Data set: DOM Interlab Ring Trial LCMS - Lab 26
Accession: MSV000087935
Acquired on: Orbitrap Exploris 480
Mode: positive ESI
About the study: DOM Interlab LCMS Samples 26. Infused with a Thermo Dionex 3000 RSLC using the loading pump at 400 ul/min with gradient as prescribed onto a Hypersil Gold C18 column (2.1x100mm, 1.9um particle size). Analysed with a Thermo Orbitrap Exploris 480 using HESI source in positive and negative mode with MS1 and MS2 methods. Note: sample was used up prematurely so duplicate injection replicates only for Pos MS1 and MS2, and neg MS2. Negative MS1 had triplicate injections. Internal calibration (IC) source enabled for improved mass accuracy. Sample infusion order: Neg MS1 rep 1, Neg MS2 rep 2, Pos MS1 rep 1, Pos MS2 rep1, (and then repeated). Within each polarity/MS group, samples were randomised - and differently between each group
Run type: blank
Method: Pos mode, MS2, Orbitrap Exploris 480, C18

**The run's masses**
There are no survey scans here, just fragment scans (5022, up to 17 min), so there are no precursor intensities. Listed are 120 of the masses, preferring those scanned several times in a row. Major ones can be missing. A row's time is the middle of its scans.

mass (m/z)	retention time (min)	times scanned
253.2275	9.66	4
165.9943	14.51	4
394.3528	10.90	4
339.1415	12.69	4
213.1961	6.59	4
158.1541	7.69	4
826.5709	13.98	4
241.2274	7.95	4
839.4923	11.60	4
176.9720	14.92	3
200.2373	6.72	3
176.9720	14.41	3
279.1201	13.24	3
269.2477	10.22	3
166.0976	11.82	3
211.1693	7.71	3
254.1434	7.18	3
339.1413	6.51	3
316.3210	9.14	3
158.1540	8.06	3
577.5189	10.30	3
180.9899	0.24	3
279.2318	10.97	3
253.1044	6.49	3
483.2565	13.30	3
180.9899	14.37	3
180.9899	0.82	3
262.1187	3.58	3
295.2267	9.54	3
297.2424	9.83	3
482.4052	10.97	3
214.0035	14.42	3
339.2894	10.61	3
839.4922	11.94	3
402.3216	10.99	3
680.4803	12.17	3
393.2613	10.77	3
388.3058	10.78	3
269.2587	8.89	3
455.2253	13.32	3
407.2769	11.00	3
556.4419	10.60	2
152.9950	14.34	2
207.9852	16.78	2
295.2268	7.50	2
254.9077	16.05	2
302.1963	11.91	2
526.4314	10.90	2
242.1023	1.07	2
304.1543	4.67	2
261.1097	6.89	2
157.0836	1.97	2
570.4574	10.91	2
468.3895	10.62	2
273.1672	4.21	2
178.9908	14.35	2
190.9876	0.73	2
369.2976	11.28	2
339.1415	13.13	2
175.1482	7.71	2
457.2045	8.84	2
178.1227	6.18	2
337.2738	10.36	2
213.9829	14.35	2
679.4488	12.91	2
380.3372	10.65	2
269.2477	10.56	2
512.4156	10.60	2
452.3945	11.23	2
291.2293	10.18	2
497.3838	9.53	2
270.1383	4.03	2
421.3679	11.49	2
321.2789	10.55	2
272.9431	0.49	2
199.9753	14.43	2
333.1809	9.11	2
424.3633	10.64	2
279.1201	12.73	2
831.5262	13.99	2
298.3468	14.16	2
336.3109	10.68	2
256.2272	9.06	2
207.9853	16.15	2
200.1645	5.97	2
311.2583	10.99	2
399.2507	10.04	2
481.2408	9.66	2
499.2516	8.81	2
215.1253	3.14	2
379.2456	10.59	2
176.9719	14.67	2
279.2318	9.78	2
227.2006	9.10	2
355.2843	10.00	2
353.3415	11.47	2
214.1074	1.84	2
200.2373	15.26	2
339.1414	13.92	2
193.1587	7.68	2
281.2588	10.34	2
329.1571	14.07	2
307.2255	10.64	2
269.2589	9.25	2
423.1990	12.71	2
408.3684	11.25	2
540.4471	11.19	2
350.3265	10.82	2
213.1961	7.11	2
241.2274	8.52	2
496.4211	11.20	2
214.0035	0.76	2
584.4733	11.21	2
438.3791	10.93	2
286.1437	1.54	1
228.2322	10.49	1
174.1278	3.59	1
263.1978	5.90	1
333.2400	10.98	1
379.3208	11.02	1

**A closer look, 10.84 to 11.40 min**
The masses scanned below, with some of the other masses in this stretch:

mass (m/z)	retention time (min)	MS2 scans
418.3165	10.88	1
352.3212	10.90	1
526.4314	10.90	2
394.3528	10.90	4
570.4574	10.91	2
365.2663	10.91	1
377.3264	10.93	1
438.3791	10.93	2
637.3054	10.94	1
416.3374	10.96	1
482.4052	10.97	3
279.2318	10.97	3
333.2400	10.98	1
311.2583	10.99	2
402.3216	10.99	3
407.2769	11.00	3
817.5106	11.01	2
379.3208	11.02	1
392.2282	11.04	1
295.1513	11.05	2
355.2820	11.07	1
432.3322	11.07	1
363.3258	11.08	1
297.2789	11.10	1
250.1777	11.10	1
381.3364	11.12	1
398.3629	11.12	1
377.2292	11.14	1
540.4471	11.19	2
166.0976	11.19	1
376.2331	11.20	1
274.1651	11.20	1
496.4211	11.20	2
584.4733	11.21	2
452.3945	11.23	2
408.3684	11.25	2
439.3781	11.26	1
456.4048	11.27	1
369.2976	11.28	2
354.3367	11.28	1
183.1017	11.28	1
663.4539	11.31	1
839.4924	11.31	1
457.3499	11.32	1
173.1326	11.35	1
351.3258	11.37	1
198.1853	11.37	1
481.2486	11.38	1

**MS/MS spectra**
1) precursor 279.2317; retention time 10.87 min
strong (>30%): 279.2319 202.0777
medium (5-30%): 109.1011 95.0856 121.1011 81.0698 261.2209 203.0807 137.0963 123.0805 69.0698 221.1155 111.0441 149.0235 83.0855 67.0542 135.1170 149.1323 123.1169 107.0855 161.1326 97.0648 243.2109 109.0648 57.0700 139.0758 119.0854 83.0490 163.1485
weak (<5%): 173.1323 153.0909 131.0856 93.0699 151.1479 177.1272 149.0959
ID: The ion is C18H31O2+. Estimated probability 1.00.
Peak formulas, by exact mass:
  279.2319 precursor
  261.2209 C18H29O+
  243.2109 C18H27+
  177.1272 C12H17O+
  163.1485 C12H19+
  161.1326 C12H17+
  153.0909 C9H13O2+
  151.1479 C11H19+
  149.1323 C11H17+
  149.0959 C10H13O+
  139.0758 C8H11O2+
  137.0963 C9H13O+
  135.1170 C10H15+
  131.0856 C10H11+
  123.1169 C9H15+
  121.1011 C9H13+
  119.0854 C9H11+
  111.0441 C6H7O2+
  109.1011 C8H13+
  109.0648 C7H9O+
  107.0855 C8H11+
  97.0648 C6H9O+
  95.0856 C7H11+
  93.0699 C7H9+
  83.0855 C6H11+
  83.0490 C5H7O+
  81.0698 C6H9+
  69.0698 C5H9+
  67.0542 C5H7+
  57.0700 C4H9+

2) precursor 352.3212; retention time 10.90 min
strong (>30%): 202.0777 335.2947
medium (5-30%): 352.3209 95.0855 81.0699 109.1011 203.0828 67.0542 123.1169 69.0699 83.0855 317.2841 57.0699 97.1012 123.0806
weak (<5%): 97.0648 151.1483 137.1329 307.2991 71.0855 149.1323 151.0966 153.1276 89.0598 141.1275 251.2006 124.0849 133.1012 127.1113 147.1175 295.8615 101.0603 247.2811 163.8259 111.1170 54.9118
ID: Ion formula probably C22H42NO2+. Estimated probability 0.67.
Peak formulas, by exact mass:
  352.3209 precursor
  335.2947 C22H39O2+
  317.2841 C22H37O+
  151.1483 C11H19+
  137.1329 C10H17+
  123.1169 C9H15+
  109.1011 C8H13+
  97.1012 C7H13+
  97.0648 C6H9O+
  95.0855 C7H11+
  83.0855 C6H11+
  81.0699 C6H9+
  69.0699 C5H9+
  67.0542 C5H7+
  57.0699 C4H9+

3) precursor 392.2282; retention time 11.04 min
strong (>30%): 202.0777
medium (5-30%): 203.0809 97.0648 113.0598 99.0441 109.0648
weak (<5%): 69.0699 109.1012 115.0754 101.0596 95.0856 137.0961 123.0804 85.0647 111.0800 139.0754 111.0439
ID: Ion formula probably C18H34NO8+. This ion alone may not settle the call. Estimated probability 0.68.
Peak formulas, by exact mass:
  113.0598 C6H9O2+
  109.1012 C8H13+
  109.0648 C7H9O+
  99.0441 C5H7O2+
  97.0648 C6H9O+
  69.0699 C5H9+

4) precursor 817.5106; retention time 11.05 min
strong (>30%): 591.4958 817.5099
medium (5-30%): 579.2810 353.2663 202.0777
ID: A weak lead: SQDG 32:0, C41H78O12S, [M+Na]+. Estimated probability 0.64.
Peak formulas, by exact mass:
  817.5099 precursor
  591.4958 C35H68NaO5+
  579.2810 C25H48NaO11S+
  353.2663 C19H38NaO4+

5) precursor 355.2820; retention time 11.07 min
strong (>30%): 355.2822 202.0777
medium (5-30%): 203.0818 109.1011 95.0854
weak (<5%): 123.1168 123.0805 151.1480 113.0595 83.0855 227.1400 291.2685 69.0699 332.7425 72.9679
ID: Ion formula probably C19H40NaO4+. This ion alone may not settle the call.

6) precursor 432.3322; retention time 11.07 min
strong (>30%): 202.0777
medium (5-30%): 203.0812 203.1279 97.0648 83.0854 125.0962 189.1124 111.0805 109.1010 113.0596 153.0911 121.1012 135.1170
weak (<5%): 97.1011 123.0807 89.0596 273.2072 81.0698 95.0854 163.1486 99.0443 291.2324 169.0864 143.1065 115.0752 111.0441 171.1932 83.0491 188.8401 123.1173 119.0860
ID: The ion is C23H46NO6+. A better scan would help confirm this.

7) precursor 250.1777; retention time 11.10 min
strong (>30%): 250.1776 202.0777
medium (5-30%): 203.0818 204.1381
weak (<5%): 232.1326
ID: The ion is C13H25NNaO2+. This ion alone may not settle the call.

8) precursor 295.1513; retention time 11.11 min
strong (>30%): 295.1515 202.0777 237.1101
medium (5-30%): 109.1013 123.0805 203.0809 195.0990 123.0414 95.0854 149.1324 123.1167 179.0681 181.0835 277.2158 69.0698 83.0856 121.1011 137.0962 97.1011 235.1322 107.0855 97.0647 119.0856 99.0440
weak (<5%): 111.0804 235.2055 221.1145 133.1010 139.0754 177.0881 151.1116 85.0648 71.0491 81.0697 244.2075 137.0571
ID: Probably not a sample metabolite as such: magnesium adduct ion, MgC16H24O2Na+. Estimated probability 0.56.

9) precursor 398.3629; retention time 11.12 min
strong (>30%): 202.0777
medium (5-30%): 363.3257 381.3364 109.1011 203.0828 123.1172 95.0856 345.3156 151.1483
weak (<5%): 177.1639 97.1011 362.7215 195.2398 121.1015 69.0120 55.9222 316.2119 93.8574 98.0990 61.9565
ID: Ion C24H48NO3+, likely [M+NH4]+ of C24H44O3; structure open.

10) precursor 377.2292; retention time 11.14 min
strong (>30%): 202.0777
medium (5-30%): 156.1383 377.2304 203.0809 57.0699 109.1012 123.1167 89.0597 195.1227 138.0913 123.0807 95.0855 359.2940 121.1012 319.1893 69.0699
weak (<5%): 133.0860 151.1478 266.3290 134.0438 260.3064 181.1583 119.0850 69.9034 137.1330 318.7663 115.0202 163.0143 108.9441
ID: Ion formula probably C20H34NaO5+. This ion alone may not settle the call.

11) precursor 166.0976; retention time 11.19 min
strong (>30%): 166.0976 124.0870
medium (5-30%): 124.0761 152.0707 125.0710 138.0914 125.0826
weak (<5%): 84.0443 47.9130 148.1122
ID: Ion C8H12N3O+, likely [M+H]+ of C8H11N3O; structure open. Estimated probability 0.99. Likely class: Organonitrogen compounds.
Ranked candidates for C8H11N3O [M+H]+:
  0.08 N-(2,5-dimethylpyrimidin-4-yl)acetamide, CC(=O)Nc1nc(C)ncc1C (in silico)
  0.06 N-(2,6-dimethylpyrimidin-4-yl)acetamide, CC(=O)Nc1cc(C)nc(C)n1 (in silico)
  0.06 N-(4,6-dimethylpyrimidin-2-yl)acetamide, CC(=O)Nc1nc(C)cc(C)n1
  0.80 something else
Peak formulas, by exact mass:
  166.0976 precursor
  125.0710 C6H9N2O+
  124.0870 C6H10N3+
  124.0761 C7H10NO+
  84.0443 C4H6NO+

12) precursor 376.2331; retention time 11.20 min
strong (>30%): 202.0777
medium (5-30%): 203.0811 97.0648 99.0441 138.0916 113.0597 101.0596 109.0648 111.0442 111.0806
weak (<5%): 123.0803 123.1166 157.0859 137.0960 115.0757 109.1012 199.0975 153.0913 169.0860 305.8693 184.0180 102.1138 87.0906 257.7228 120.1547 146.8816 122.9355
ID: Ion formula probably C18H34NO7+. This ion alone may not settle the call.

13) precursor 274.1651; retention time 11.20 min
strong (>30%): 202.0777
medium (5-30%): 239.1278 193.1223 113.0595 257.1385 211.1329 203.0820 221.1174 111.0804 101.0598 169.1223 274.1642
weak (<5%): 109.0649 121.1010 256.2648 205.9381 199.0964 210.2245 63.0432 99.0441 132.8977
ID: Ion C13H24NO5+, likely [M+NH4]+ of C13H20O5; structure open.

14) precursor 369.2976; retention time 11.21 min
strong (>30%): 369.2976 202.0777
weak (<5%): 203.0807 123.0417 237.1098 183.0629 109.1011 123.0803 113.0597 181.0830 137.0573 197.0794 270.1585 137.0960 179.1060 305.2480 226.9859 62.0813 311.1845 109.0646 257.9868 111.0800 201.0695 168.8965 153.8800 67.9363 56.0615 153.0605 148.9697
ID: Ion formula probably C20H42NaO4+. This ion alone may not settle the call.

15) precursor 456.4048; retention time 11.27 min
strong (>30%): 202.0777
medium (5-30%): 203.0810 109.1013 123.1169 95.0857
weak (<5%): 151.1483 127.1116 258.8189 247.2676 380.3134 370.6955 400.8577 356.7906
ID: Ion formula probably C27H54NO4+.

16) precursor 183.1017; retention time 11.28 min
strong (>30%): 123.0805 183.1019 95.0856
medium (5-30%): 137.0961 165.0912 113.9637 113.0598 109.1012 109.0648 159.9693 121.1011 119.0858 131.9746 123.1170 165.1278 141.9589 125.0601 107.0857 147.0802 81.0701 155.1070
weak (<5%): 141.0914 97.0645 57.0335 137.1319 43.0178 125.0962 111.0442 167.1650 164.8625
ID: Ion C10H15O3+, likely [M+H]+ of C10H14O3; structure open. Estimated probability 0.85.
Peak formulas, by exact mass:
  183.1019 precursor
  165.0912 C10H13O2+
  155.1070 C9H15O2+
  147.0802 C10H11O+
  141.0914 C8H13O2+
  137.0961 C9H13O+
  125.0601 C7H9O2+
  121.1011 C9H13+
  119.0858 C9H11+
  113.0598 C6H9O2+
  109.1012 C8H13+
  109.0648 C7H9O+
  107.0857 C8H11+
  97.0645 C6H9O+
  95.0856 C7H11+
  81.0701 C6H9+
  57.0335 C3H5O+

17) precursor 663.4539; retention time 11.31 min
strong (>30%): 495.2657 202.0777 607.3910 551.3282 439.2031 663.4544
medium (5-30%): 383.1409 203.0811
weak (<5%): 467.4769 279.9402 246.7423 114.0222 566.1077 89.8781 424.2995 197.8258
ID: Tentatively Tris(2,4-di-tert-butylphenyl)phosphate, CC(C)(C)c1ccc(OP(=O)(Oc2ccc(C(C)(C)C)cc2C(C)(C)C)Oc2ccc(C(C)(C)C)cc2C(C)(C)C)c(C(C)(C)C)c1 (C42H63O4P, [M+H]+). Estimated probability 0.68. Likely class: Organic phosphoric acids and derivatives.
Ranked candidates for C42H63O4P [M+H]+:
  0.68 Tris(2,4-di-tert-butylphenyl)phosphate, CC(C)(C)c1ccc(OP(=O)(Oc2ccc(C(C)(C)C)cc2C(C)(C)C)Oc2ccc(C(C)(C)C)cc2C(C)(C)C)c(C(C)(C)C)c1
  0.04 tris(3,4-ditert-butylphenyl) phosphate, CC(C)(C)c1ccc(OP(=O)(Oc2ccc(C(C)(C)C)c(C(C)(C)C)c2)Oc2ccc(C(C)(C)C)c(C(C)(C)C)c2)cc1C(C)(C)C
  0.04 tris(3,5-ditert-butylphenyl) phosphate, CC(C)(C)c1cc(OP(=O)(Oc2cc(C(C)(C)C)cc(C(C)(C)C)c2)Oc2cc(C(C)(C)C)cc(C(C)(C)C)c2)cc(C(C)(C)C)c1
  0.24 something else
Peak formulas, by exact mass:
  663.4544 precursor
  607.3910 C38H56O4P+
  551.3282 C34H48O4P+
  495.2657 C30H40O4P+
  439.2031 C26H32O4P+
  383.1409 C22H24O4P+

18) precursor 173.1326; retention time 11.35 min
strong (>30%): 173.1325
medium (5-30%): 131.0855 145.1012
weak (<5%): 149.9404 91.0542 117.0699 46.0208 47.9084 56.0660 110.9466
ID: The ion is C13H17+. Estimated probability 1.00.
Ranked candidates for C13H18O [M+H-H2O]+:
  0.12 2-(5,6,7,8-tetrahydronaphthalen-2-yl)propan-2-ol, CC(C)(O)c1ccc2c(c1)CCCC2
  0.88 something else
Peak formulas, by exact mass:
  173.1325 precursor
  145.1012 C11H13+
  131.0855 C10H11+
  117.0699 C9H9+
  91.0542 C7H7+

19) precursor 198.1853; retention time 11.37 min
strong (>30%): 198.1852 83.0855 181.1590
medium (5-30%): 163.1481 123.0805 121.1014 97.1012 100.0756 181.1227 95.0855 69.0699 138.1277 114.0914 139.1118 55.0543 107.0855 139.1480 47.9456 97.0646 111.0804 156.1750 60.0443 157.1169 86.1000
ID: The ion is C12H24NO+. Estimated probability 0.99.
Peak formulas, by exact mass:
  198.1852 precursor
  181.1590 C12H21O+
  163.1481 C12H19+
  156.1750 C10H22N+
  139.1480 C10H19+
  139.1118 C9H15O+
  138.1277 C9H16N+
  121.1014 C9H13+
  114.0914 C6H12NO+
  111.0804 C7H11O+
  107.0855 C8H11+
  100.0756 C5H10NO+
  97.1012 C7H13+
  97.0646 C6H9O+
  95.0855 C7H11+
  83.0855 C6H11+
  69.0699 C5H9+
  60.0443 C2H6NO+
  55.0543 C4H7+

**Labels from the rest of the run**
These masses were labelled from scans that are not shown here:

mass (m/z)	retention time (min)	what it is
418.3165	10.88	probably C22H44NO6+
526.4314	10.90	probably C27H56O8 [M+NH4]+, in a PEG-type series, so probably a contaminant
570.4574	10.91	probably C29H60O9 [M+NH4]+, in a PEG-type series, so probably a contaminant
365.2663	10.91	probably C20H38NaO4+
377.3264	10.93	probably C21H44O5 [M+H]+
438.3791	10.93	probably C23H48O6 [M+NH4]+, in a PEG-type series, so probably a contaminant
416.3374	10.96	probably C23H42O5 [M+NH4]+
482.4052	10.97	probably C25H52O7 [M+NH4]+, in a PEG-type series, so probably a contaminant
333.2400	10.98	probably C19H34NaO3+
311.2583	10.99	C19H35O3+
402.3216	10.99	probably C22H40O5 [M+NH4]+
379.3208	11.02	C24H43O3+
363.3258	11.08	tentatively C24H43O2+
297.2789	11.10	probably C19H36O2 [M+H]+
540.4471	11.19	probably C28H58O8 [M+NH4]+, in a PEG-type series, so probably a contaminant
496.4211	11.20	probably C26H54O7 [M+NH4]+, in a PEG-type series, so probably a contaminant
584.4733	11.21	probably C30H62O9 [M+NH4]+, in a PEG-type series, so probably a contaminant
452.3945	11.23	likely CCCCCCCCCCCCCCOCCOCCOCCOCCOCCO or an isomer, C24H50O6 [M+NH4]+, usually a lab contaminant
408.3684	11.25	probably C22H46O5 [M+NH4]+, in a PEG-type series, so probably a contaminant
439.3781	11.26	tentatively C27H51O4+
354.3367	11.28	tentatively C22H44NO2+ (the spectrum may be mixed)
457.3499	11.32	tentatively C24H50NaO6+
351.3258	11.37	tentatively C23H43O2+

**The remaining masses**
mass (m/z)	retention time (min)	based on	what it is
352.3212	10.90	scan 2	tentatively C22H42NO2+
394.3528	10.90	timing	probably [M+NH4]+ of the molecule that gives 377.3264 (C21H44O5)
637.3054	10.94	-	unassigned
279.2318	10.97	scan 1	C18H31O2+
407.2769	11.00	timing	probably [M+Na]+ of the molecule that gives 402.3216 (C22H40O5)
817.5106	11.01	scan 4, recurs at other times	tentatively SQDG 32:0, C41H78O12S [M+Na]+ (perhaps background, or a peak's tail)
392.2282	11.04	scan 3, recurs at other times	tentatively C18H34NO8+ (perhaps background, or a peak's tail)
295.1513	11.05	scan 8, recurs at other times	probably a magnesium adduct ion (perhaps background, or a peak's tail)
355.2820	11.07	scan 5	tentatively C19H40NaO4+
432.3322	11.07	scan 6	probably C23H46NO6+
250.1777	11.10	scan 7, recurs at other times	probably C13H25NNaO2+ (perhaps background, or a peak's tail)
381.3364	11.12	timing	probably [M+H]+ of the molecule that gives 398.3629 (C24H44O3)
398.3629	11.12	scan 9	probably C24H44O3 [M+NH4]+
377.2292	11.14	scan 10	tentatively C20H34NaO5+
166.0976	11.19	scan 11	probably C8H11N3O [M+H]+
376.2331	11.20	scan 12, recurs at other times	tentatively C18H34NO7+ (perhaps background, or a peak's tail)
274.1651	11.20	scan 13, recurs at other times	probably C13H20O5 [M+NH4]+ (perhaps background, or a peak's tail)
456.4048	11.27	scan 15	tentatively C27H54NO4+
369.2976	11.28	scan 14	tentatively C20H42NaO4+
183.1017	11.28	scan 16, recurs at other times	probably C10H14O3 [M+H]+ (perhaps background, or a peak's tail)
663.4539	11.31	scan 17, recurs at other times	tentatively Tris(2,4-di-tert-butylphenyl)phosphate, C42H63O4P [M+H]+, usually a lab contaminant (perhaps background, or a peak's tail)
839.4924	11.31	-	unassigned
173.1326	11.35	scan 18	C13H17+
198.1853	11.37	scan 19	C12H24NO+
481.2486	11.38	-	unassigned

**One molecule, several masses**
- At 10.93 min, 2 masses probably come from one molecule, C21H44O5: 377.3264 [M+H]+ and 394.3528 [M+NH4]+.
- At 10.99 min, 2 masses probably come from one molecule, C22H40O5: 402.3216 [M+NH4]+ and 407.2769 [M+Na]+.
- At 11.12 min, 2 masses probably come from one molecule, C24H44O3: 398.3629 [M+NH4]+ and 381.3364 [M+H]+.